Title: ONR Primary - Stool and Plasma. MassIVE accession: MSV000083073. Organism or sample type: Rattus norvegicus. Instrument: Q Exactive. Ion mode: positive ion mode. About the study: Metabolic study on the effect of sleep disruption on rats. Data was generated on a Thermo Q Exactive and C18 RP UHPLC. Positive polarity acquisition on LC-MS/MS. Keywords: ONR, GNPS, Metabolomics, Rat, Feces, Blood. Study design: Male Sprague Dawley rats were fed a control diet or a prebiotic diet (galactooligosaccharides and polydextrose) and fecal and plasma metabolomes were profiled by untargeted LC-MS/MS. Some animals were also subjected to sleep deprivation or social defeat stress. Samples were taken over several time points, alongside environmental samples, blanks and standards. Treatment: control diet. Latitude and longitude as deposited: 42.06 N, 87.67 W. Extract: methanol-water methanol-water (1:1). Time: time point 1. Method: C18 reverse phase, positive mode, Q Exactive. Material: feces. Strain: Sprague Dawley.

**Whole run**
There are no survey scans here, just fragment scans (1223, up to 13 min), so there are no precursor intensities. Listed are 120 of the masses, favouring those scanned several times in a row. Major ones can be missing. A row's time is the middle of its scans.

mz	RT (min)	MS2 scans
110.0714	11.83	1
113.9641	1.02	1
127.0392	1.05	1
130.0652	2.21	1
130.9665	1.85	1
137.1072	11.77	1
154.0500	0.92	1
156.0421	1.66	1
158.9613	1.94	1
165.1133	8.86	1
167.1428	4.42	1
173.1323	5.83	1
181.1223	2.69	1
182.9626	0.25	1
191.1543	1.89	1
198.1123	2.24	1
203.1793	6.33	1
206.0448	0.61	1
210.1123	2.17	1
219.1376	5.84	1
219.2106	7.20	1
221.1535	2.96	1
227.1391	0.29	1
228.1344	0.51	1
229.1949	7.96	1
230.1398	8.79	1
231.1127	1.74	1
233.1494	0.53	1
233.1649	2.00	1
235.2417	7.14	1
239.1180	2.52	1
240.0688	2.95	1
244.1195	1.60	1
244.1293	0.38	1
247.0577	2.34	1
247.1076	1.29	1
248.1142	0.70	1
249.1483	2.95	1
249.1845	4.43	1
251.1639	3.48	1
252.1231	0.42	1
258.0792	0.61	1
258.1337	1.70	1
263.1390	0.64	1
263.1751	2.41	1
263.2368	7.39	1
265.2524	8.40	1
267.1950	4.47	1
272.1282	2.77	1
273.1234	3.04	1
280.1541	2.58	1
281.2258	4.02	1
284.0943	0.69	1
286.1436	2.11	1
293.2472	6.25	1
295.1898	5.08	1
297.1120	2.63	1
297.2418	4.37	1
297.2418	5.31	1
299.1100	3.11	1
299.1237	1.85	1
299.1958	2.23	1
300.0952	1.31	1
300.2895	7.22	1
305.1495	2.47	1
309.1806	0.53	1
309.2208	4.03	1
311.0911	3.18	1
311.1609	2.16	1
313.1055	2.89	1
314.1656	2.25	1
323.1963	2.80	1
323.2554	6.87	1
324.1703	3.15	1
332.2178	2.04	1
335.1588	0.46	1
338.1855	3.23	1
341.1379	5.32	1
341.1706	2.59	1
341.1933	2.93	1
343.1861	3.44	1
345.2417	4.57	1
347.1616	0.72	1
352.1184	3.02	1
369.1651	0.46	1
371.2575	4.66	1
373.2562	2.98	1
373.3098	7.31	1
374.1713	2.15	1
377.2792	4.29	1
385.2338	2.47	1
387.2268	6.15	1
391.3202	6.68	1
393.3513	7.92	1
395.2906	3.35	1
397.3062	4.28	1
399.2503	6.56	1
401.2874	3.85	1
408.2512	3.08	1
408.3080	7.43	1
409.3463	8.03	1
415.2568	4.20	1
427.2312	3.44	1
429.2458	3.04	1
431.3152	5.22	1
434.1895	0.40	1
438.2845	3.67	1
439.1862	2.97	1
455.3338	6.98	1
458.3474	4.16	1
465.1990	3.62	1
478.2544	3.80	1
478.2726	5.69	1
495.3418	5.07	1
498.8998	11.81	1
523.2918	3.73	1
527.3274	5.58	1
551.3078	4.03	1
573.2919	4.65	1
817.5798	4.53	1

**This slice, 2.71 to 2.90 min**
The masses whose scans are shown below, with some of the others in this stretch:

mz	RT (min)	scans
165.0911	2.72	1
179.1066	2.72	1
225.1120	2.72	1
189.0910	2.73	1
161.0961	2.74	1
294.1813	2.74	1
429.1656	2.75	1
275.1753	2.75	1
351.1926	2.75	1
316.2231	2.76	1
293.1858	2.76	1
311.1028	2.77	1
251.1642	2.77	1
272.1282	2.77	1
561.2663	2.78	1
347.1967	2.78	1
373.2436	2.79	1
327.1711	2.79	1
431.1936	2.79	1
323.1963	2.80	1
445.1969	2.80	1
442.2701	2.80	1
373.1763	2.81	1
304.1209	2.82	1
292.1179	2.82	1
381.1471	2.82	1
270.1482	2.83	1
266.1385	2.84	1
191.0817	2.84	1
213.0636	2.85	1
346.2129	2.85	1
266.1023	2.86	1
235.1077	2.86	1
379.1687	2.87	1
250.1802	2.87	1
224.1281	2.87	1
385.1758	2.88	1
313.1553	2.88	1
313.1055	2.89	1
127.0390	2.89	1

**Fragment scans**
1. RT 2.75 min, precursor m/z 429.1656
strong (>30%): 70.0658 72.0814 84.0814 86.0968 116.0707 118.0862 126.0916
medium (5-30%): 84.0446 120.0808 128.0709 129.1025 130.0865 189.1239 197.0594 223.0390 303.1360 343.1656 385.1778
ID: Mass differences fit CO2 to 385.1778. Formula candidates: C22H25N2O7+ 0.68. Top candidate: [M+H]+ of C22H24N2O7. If C22H25N2O7+: peaks explained: 385.1778 C21H25N2O5+, 343.1656 C19H23N2O4+, 197.0594 C13H9O2+, 189.1239 C8H17N2O3+, 130.0865 C6H12NO2+, 129.1025 C6H13N2O+, 128.0709 C6H10NO2+, 126.0916 C7H12NO+, 120.0808 C8H10N+, 118.0862 C5H12NO2+, 116.0707 C5H10NO2+, 86.0968 C5H12N+, 84.0814 C5H10N+, 84.0446 C4H6NO+, 72.0814 C4H10N+, 70.0658 C4H8N+.

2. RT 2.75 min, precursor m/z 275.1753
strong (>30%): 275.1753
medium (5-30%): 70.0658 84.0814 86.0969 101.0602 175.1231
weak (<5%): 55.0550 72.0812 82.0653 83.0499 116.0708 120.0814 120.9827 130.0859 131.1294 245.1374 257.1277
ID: Ion formula probably C16H23N2O2+. This ion alone may not settle the call.
Peak assignments: 55.0550 = C4H7+; 70.0658 = C4H8N+; 72.0812 = C4H10N+; 82.0653 = C5H8N+; 83.0499 = C5H7O+; 84.0814 = C5H10N+; 86.0969 = C5H12N+; 101.0602 = C5H9O2+; 116.0708 = C5H10NO2+; 120.0814 = C8H10N+; 130.0859 = C6H12NO2+; 175.1231 = C11H15N2+; 275.1753 = precursor

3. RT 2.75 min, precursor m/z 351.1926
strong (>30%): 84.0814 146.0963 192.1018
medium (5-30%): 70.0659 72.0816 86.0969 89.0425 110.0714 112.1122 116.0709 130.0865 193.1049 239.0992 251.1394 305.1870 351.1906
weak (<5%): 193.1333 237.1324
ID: Ion C18H27N2O5+, likely [M+H]+ of C18H26N2O5; structure open. Class: Carboxylic acids and derivatives.
Peak assignments: 70.0659 = C4H8N+; 72.0816 = C4H10N+; 84.0814 = C5H10N+; 86.0969 = C5H12N+; 112.1122 = C7H14N+; 116.0709 = C5H10NO2+; 130.0865 = C6H12NO2+; 146.0963 = C10H12N+; 192.1018 = C11H14NO2+; 193.1333 = C11H17N2O+; 251.1394 = C13H19N2O3+; 305.1870 = C17H25N2O3+ (CH2O2 lost); 351.1906 = precursor
Ranked candidates for C18H26N2O5 [M+H]+: CC(C)CC(NC(=O)C(C)NC(Cc1ccccc1)C(=O)O)C(=O)O (in silico) (9%); CCC(C)C(NC(=O)C(C)NC(Cc1ccccc1)C(=O)O)C(=O)O (in silico) (3%); not listed (88%)

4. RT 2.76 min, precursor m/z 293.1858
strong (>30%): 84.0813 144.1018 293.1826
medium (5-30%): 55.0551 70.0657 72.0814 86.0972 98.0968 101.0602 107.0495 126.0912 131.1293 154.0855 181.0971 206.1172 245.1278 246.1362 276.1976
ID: Ion formula probably C16H25N2O3+. The call may need more than this one scan.
Peak assignments: 55.0551 = C4H7+; 70.0657 = C4H8N+; 72.0814 = C4H10N+; 84.0813 = C5H10N+; 86.0972 = C5H12N+; 98.0968 = C6H12N+; 101.0602 = C5H9O2+; 107.0495 = C7H7O+; 126.0912 = C7H12NO+; 144.1018 = C7H14NO2+; 181.0971 = C9H13N2O2+; 206.1172 = C12H16NO2+ (C4H9NO lost)

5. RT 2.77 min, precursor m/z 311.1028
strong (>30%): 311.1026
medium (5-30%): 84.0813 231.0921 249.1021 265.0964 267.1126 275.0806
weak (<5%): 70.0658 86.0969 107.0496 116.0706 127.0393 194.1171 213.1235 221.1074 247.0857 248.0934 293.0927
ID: Mass differences fit H2O to 293.0927, CO2 to 267.1126. Small ions: 127.0393 C6H7O3+, 116.0706 C5H10NO2+, 107.0496 C7H7O+, 86.0969 C5H12N+, 84.0813 C5H10N+, 70.0658 C4H8N+.

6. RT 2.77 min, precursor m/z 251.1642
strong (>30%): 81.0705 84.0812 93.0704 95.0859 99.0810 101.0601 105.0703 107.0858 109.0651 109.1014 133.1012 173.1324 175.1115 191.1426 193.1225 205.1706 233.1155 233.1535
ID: Mass differences fit H2O to 233.1535, C2H4O2 to 191.1426. Small ions: 173.1324 C13H17+, 133.1012 C10H13+, 109.1014 C8H13+, 109.0651 C7H9O+, 107.0858 C8H11+, 105.0703 C8H9+, 101.0601 C5H9O2+, 99.0810 C6H11O+, 95.0859 C7H11+, 93.0704 C7H9+, 84.0812 C5H10N+, 81.0705 C6H9+.

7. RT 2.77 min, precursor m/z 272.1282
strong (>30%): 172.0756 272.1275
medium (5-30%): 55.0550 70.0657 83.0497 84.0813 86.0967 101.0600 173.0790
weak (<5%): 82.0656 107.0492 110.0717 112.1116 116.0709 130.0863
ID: Composition C16H18NO3+; not identified further.
Peak assignments: 55.0550 = C4H7+; 70.0657 = C4H8N+; 83.0497 = C5H7O+; 84.0813 = C5H10N+; 86.0967 = C5H12N+; 101.0600 = C5H9O2+; 172.0756 = C11H10NO+; 272.1275 = precursor

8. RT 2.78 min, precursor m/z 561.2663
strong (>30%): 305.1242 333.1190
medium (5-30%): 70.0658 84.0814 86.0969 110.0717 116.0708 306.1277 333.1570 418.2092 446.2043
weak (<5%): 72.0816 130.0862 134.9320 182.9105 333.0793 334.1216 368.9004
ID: Small ions: 116.0708 C5H10NO2+, 110.0717 C5H8N3+, 86.0969 C5H12N+, 84.0814 C5H10N+, 70.0658 C4H8N+.

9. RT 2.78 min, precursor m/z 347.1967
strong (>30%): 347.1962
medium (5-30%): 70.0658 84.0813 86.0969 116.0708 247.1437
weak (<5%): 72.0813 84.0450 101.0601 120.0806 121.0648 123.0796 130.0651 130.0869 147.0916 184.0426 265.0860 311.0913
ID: Ion formula probably C19H27N2O4+. This ion alone may not settle the call.
Peak assignments: 70.0658 = C4H8N+; 72.0813 = C4H10N+; 84.0450 = C4H6NO+; 84.0813 = C5H10N+; 86.0969 = C5H12N+; 101.0601 = C5H9O2+; 116.0708 = C5H10NO2+; 120.0806 = C8H10N+; 121.0648 = C8H9O+; 130.0651 = C9H8N+; 130.0869 = C6H12NO2+; 147.0916 = C9H11N2+; 247.1437 = C14H19N2O2+; 347.1962 = precursor

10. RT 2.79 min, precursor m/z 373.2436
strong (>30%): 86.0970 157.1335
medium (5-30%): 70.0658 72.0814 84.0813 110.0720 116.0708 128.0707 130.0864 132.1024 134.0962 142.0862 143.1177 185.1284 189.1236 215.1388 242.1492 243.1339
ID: Ion C17H33N4O5+, likely [M+H]+ of C17H32N4O5; structure open. Class: Polypeptides.
Peak assignments: 70.0658 = C4H8N+; 72.0814 = C4H10N+; 84.0813 = C5H10N+; 86.0970 = C5H12N+; 110.0720 = C5H8N3+; 116.0708 = C5H10NO2+; 128.0707 = C6H10NO2+; 130.0864 = C6H12NO2+; 132.1024 = C6H14NO2+; 134.0962 = C9H12N+; 142.0862 = C7H12NO2+; 143.1177 = C7H15N2O+; 157.1335 = C8H17N2O+; 185.1284 = C9H17N2O2+; 189.1236 = C8H17N2O3+; 215.1388 = C10H19N2O3+; 243.1339 = C11H19N2O4+

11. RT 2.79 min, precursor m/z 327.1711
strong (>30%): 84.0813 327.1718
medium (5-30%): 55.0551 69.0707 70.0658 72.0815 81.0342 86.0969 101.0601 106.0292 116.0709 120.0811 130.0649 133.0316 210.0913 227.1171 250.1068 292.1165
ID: Small ions: 130.0649 C9H8N+, 120.0811 C8H10N+, 116.0709 C5H10NO2+, 101.0601 C5H9O2+, 86.0969 C5H12N+, 84.0813 C5H10N+, 81.0342 C5H5O+, 72.0815 C4H10N+, 70.0658 C4H8N+.

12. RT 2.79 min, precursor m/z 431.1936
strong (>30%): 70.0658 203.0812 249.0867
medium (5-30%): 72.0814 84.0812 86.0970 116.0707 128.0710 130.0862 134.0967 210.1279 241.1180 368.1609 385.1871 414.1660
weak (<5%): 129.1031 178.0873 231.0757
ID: Small ions: 134.0967 C9H12N+, 130.0862 C6H12NO2+, 128.0710 C6H10NO2+, 116.0707 C5H10NO2+, 86.0970 C5H12N+, 84.0812 C5H10N+, 72.0814 C4H10N+, 70.0658 C4H8N+. Formula candidates: C21H27N4O6+ 0.22.

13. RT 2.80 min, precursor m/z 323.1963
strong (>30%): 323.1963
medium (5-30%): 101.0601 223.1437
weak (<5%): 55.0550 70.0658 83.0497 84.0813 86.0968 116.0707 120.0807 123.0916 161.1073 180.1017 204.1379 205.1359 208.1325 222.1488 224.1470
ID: Formula candidates: C17H27N2O4+ 0.68. If C17H27N2O4+: peaks explained: 223.1437 C12H19N2O2+, 222.1488 C13H20NO2+, 204.1379 C13H18NO+, 161.1073 C10H13N2+, 123.0916 C7H11N2+, 101.0601 C5H9O2+, 86.0968 C5H12N+, 84.0813 C5H10N+, 83.0497 C5H7O+, 70.0658 C4H8N+, 55.0550 C4H7+.

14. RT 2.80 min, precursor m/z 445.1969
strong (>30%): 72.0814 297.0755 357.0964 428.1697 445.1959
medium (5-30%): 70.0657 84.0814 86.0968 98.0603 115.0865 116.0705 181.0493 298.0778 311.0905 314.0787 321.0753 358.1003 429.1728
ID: Formula only (level 4): ion C23H29N2O7+; adduct uncertain.
Peak assignments: 70.0657 = C4H8N+; 72.0814 = C4H10N+; 84.0814 = C5H10N+; 86.0968 = C5H12N+; 98.0603 = C5H8NO+; 115.0865 = C5H11N2O+; 116.0705 = C5H10NO2+; 181.0493 = C9H9O4+; 297.0755 = C17H13O5+; 314.0787 = C17H14O6+•; 357.0964 = C19H17O7+ (C4H12N2 lost); 428.1697 = C23H26NO7+ (NH3 lost); 445.1959 = precursor

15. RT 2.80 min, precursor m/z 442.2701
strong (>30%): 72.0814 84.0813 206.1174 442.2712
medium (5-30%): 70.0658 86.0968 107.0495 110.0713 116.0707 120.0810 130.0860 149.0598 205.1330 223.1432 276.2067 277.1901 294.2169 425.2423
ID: Ion C25H36N3O4+, likely [M+H]+ of C25H35N3O4; structure open. Class: Phenols.
Peak assignments: 70.0658 = C4H8N+; 72.0814 = C4H10N+; 84.0813 = C5H10N+; 86.0968 = C5H12N+; 107.0495 = C7H7O+; 110.0713 = C5H8N3+; 116.0707 = C5H10NO2+; 120.0810 = C8H10N+; 130.0860 = C6H12NO2+; 149.0598 = C9H9O2+; 205.1330 = C12H17N2O+; 206.1174 = C12H16NO2+; 276.2067 = C16H26N3O+; 294.2169 = C16H28N3O2+; 442.2712 = precursor
Ranked candidates for C25H35N3O4 [M+H]+: NCCCCN(CCCNC(=O)CCc1ccc(O)cc1)C(=O)CCc1ccc(O)cc1 (in silico) (9%); O=C(CCc1ccc(O)cc1)NCCCCNCCCNC(=O)CCc1ccc(O)cc1 (in silico) (5%); not listed (86%)

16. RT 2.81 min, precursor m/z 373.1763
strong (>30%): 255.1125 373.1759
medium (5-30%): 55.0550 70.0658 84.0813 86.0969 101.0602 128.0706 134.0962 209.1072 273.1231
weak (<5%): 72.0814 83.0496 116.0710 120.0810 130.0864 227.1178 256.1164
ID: Small ions: 134.0962 C9H12N+, 130.0864 C6H12NO2+, 128.0706 C6H10NO2+, 120.0810 C8H10N+, 116.0710 C5H10NO2+, 101.0602 C5H9O2+, 86.0969 C5H12N+, 84.0813 C5H10N+, 83.0496 C5H7O+, 72.0814 C4H10N+, 70.0658 C4H8N+, 55.0550 C4H7+. Formula candidates: C20H25N2O5+ 0.24.

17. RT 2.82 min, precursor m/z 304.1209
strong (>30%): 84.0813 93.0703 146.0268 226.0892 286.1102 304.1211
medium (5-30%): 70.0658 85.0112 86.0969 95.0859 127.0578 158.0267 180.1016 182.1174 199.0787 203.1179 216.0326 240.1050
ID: Ion C13H22NO5S+, likely [M+H]+ of C13H21NO5S; structure open.
Peak assignments: 70.0658 = C4H8N+; 84.0813 = C5H10N+; 85.0112 = C4H5S+; 86.0969 = C5H12N+; 93.0703 = C7H9+; 95.0859 = C7H11+; 127.0578 = C7H11S+; 146.0268 = C5H8NO2S+; 158.0267 = C6H8NO2S+; 180.1016 = C10H14NO2+; 182.1174 = C10H16NO2+; 199.0787 = C10H15O2S+; 216.0326 = C8H10NO4S+ (C5H12O lost); 226.0892 = C11H16NO2S+ (C2H6O3 lost); 240.1050 = C12H18NO2S+ (CH2O2 + H2O lost); 286.1102 = C13H20NO4S+ (H2O lost); 304.1211 = precursor

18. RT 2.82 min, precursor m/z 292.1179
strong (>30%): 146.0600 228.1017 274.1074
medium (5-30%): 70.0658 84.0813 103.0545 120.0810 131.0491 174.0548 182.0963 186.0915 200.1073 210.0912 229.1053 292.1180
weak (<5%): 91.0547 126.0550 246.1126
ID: Composition C15H18NO5+; not identified further. Class: Carboxylic acids and derivatives.
Peak assignments: 70.0658 = C4H8N+; 84.0813 = C5H10N+; 91.0547 = C7H7+; 103.0545 = C8H7+; 120.0810 = C8H10N+; 126.0550 = C6H8NO2+; 131.0491 = C9H7O+; 146.0600 = C9H8NO+; 174.0548 = C10H8NO2+; 182.0963 = C13H12N+; 186.0915 = C12H12NO+; 200.1073 = C13H14NO+ (C2H4O4 lost); 210.0912 = C14H12NO+; 228.1017 = C14H14NO2+ (CH2O2 + H2O lost); 246.1126 = C14H16NO3+ (CH2O2 lost); 274.1074 = C15H16NO4+ (H2O lost); 292.1180 = precursor

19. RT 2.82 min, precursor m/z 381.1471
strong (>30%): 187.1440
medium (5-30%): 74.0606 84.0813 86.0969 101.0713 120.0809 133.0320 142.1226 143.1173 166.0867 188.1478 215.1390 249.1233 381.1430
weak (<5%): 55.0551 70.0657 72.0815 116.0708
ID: Formula candidates: C18H25N2O5S+ 0.60. Top candidate: [M+H]+ of C18H24N2O5S. If C18H25N2O5S+: assigned ions: 249.1233 C13H17N2O3+, 215.1390 C10H19N2O3+, 187.1440 C9H19N2O2+, 166.0867 C9H12NO2+, 143.1173 C7H15N2O+, 142.1226 C8H16NO+, 133.0320 C5H9O2S+, 120.0809 C8H10N+, 116.0708 C5H10NO2+, 101.0713 C4H9N2O+, 86.0969 C5H12N+, 84.0813 C5H10N+, 74.0606 C3H8NO+, 72.0815 C4H10N+.

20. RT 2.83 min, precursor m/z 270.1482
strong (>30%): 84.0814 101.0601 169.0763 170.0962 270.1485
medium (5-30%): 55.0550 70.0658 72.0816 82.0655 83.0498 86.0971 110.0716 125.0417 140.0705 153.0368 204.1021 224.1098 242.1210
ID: Small ions: 170.0962 C12H12N+, 110.0716 C5H8N3+, 101.0601 C5H9O2+, 86.0971 C5H12N+, 84.0814 C5H10N+, 83.0498 C5H7O+, 82.0655 C5H8N+, 72.0816 C4H10N+, 70.0658 C4H8N+, 55.0550 C4H7+.

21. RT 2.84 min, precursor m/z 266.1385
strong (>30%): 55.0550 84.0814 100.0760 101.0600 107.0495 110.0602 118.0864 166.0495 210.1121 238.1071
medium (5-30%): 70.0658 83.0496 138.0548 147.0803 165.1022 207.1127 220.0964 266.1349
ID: Composition C14H20NO4+; not identified further.
Peak assignments: 55.0550 = C4H7+; 70.0658 = C4H8N+; 83.0496 = C5H7O+; 84.0814 = C5H10N+; 100.0760 = C5H10NO+; 101.0600 = C5H9O2+; 107.0495 = C7H7O+; 110.0602 = C6H8NO+; 118.0864 = C5H12NO2+; 138.0548 = C7H8NO2+; 147.0803 = C10H11O+; 166.0495 = C8H8NO3+; 210.1121 = C11H16NO3+ (C3H4O lost); 220.0964 = C12H14NO3+ (C2H6O lost); 238.1071 = C12H16NO4+ (C2H4 lost)

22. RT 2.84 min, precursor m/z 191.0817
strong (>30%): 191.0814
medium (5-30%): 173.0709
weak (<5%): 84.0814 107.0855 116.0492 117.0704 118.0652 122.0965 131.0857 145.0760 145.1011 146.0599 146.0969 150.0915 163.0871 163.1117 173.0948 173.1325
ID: Ion formula probably C10H11N2O2+. May be an in-source fragment.
Peak assignments: 107.0855 = C8H11+ (C2N2O2 lost); 116.0492 = C8H6N+ (C2H5NO2 lost); 117.0704 = C9H9+ (CH2N2O2 lost); 118.0652 = C8H8N+ (C2H3NO2 lost); 145.0760 = C9H9N2+ (CH2O2 lost); 146.0599 = C9H8NO+ (CH3NO lost); 163.0871 = C9H11N2O+ (CO lost); 173.0709 = C10H9N2O+ (H2O lost); 191.0814 = precursor

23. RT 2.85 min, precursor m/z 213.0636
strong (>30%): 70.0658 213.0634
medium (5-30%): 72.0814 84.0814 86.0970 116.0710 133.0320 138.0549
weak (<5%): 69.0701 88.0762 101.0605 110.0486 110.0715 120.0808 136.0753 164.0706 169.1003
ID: Ion formula probably C10H10N2NaO2+. This ion alone may not settle the call.
Peak assignments: 70.0658 = C4H8N+; 120.0808 = C8H10N+ (C2NNaO2 lost); 136.0753 = C8H10NO+ (C2NNaO lost); 138.0549 = C7H8NO2+ (C3H2NNa lost); 164.0706 = C9H10NO2+ (CNNa lost); 213.0634 = precursor

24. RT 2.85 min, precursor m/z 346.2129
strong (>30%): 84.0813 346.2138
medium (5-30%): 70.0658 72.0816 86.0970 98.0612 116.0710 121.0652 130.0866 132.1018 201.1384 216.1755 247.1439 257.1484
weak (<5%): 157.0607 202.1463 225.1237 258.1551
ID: Ion formula probably C19H28N3O3+. This ion alone may not settle the call.
Peak assignments: 70.0658 = C4H8N+; 72.0816 = C4H10N+; 84.0813 = C5H10N+; 86.0970 = C5H12N+; 98.0612 = C5H8NO+; 116.0710 = C5H10NO2+; 121.0652 = C8H9O+; 130.0866 = C6H12NO2+; 132.1018 = C6H14NO2+; 157.0607 = C6H9N2O3+; 201.1384 = C13H17N2+; 202.1463 = C13H18N2+•; 216.1755 = C15H22N+; 225.1237 = C11H17N2O3+; 247.1439 = C14H19N2O2+ (C5H9NO lost); 346.2138 = precursor

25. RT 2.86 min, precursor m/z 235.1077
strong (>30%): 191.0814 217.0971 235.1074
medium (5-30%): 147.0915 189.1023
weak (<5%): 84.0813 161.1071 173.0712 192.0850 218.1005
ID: Tentatively 4-(2-hydroxyethyl)-6,7-dimethyl-1H-quinoxaline-2,3-dione, Cc1cc2[nH]c(=O)c(=O)n(CCO)c2cc1C (C12H14N2O3, [M+H]+).
Peak assignments: 84.0813 = C5H10N+; 147.0915 = C9H11N2+ (C3H4O3 lost); 161.1071 = C10H13N2+ (C2H2O3 lost); 189.1023 = C11H13N2O+ (CH2O2 lost); 191.0814 = C10H11N2O2+ (C2H4O lost); 217.0971 = C12H13N2O2+ (H2O lost); 235.1074 = precursor
Ranked candidates for C12H14N2O3 [M+H]+: 4-(2-hydroxyethyl)-6,7-dimethyl-1H-quinoxaline-2,3-dione, Cc1cc2[nH]c(=O)c(=O)n(CCO)c2cc1C (56%); not listed (44%)

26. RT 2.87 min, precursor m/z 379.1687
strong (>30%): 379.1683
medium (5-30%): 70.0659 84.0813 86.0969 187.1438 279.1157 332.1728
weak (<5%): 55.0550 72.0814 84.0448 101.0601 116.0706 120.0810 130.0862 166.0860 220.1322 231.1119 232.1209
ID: Small ions: 130.0862 C6H12NO2+, 120.0810 C8H10N+, 116.0706 C5H10NO2+, 101.0601 C5H9O2+, 86.0969 C5H12N+, 84.0813 C5H10N+, 84.0448 C4H6NO+, 72.0814 C4H10N+, 70.0659 C4H8N+, 55.0550 C4H7+. Formula candidates: C19H27N2O4S+ 0.33.

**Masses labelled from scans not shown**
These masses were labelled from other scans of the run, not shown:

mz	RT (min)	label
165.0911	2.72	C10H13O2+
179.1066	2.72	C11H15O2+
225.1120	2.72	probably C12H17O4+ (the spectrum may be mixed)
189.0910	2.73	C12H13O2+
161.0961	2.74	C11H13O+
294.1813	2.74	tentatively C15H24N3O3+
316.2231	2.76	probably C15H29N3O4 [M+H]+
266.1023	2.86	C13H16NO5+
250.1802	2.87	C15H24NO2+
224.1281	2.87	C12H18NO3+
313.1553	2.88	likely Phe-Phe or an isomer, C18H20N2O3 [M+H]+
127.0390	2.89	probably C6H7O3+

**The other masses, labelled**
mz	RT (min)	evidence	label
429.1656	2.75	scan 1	unlabelled
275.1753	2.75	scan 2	tentatively C16H23N2O2+
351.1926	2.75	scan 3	probably C18H26N2O5 [M+H]+
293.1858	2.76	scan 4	tentatively C16H25N2O3+
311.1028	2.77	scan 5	unlabelled
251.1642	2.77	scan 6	unlabelled
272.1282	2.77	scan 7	C16H18NO3+
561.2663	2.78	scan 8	unlabelled
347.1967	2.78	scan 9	tentatively C19H27N2O4+
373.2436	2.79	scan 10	probably C17H32N4O5 [M+H]+
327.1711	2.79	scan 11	unlabelled
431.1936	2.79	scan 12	unlabelled
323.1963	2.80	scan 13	unlabelled
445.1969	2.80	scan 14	C23H29N2O7+
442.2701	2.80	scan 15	probably C25H35N3O4 [M+H]+
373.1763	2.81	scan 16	unlabelled
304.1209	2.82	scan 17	probably C13H21NO5S [M+H]+
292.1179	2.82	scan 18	C15H18NO5+
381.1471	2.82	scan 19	unlabelled
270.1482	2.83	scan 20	unlabelled
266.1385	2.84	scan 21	C14H20NO4+
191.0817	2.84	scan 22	tentatively C10H11N2O2+
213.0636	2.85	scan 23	tentatively C10H10N2NaO2+
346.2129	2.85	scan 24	tentatively C19H28N3O3+
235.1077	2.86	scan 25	tentatively 4-(2-hydroxyethyl)-6,7-dimethyl-1H-quinoxaline-2,3-dione, C12H14N2O3 [M+H]+
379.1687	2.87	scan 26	unlabelled
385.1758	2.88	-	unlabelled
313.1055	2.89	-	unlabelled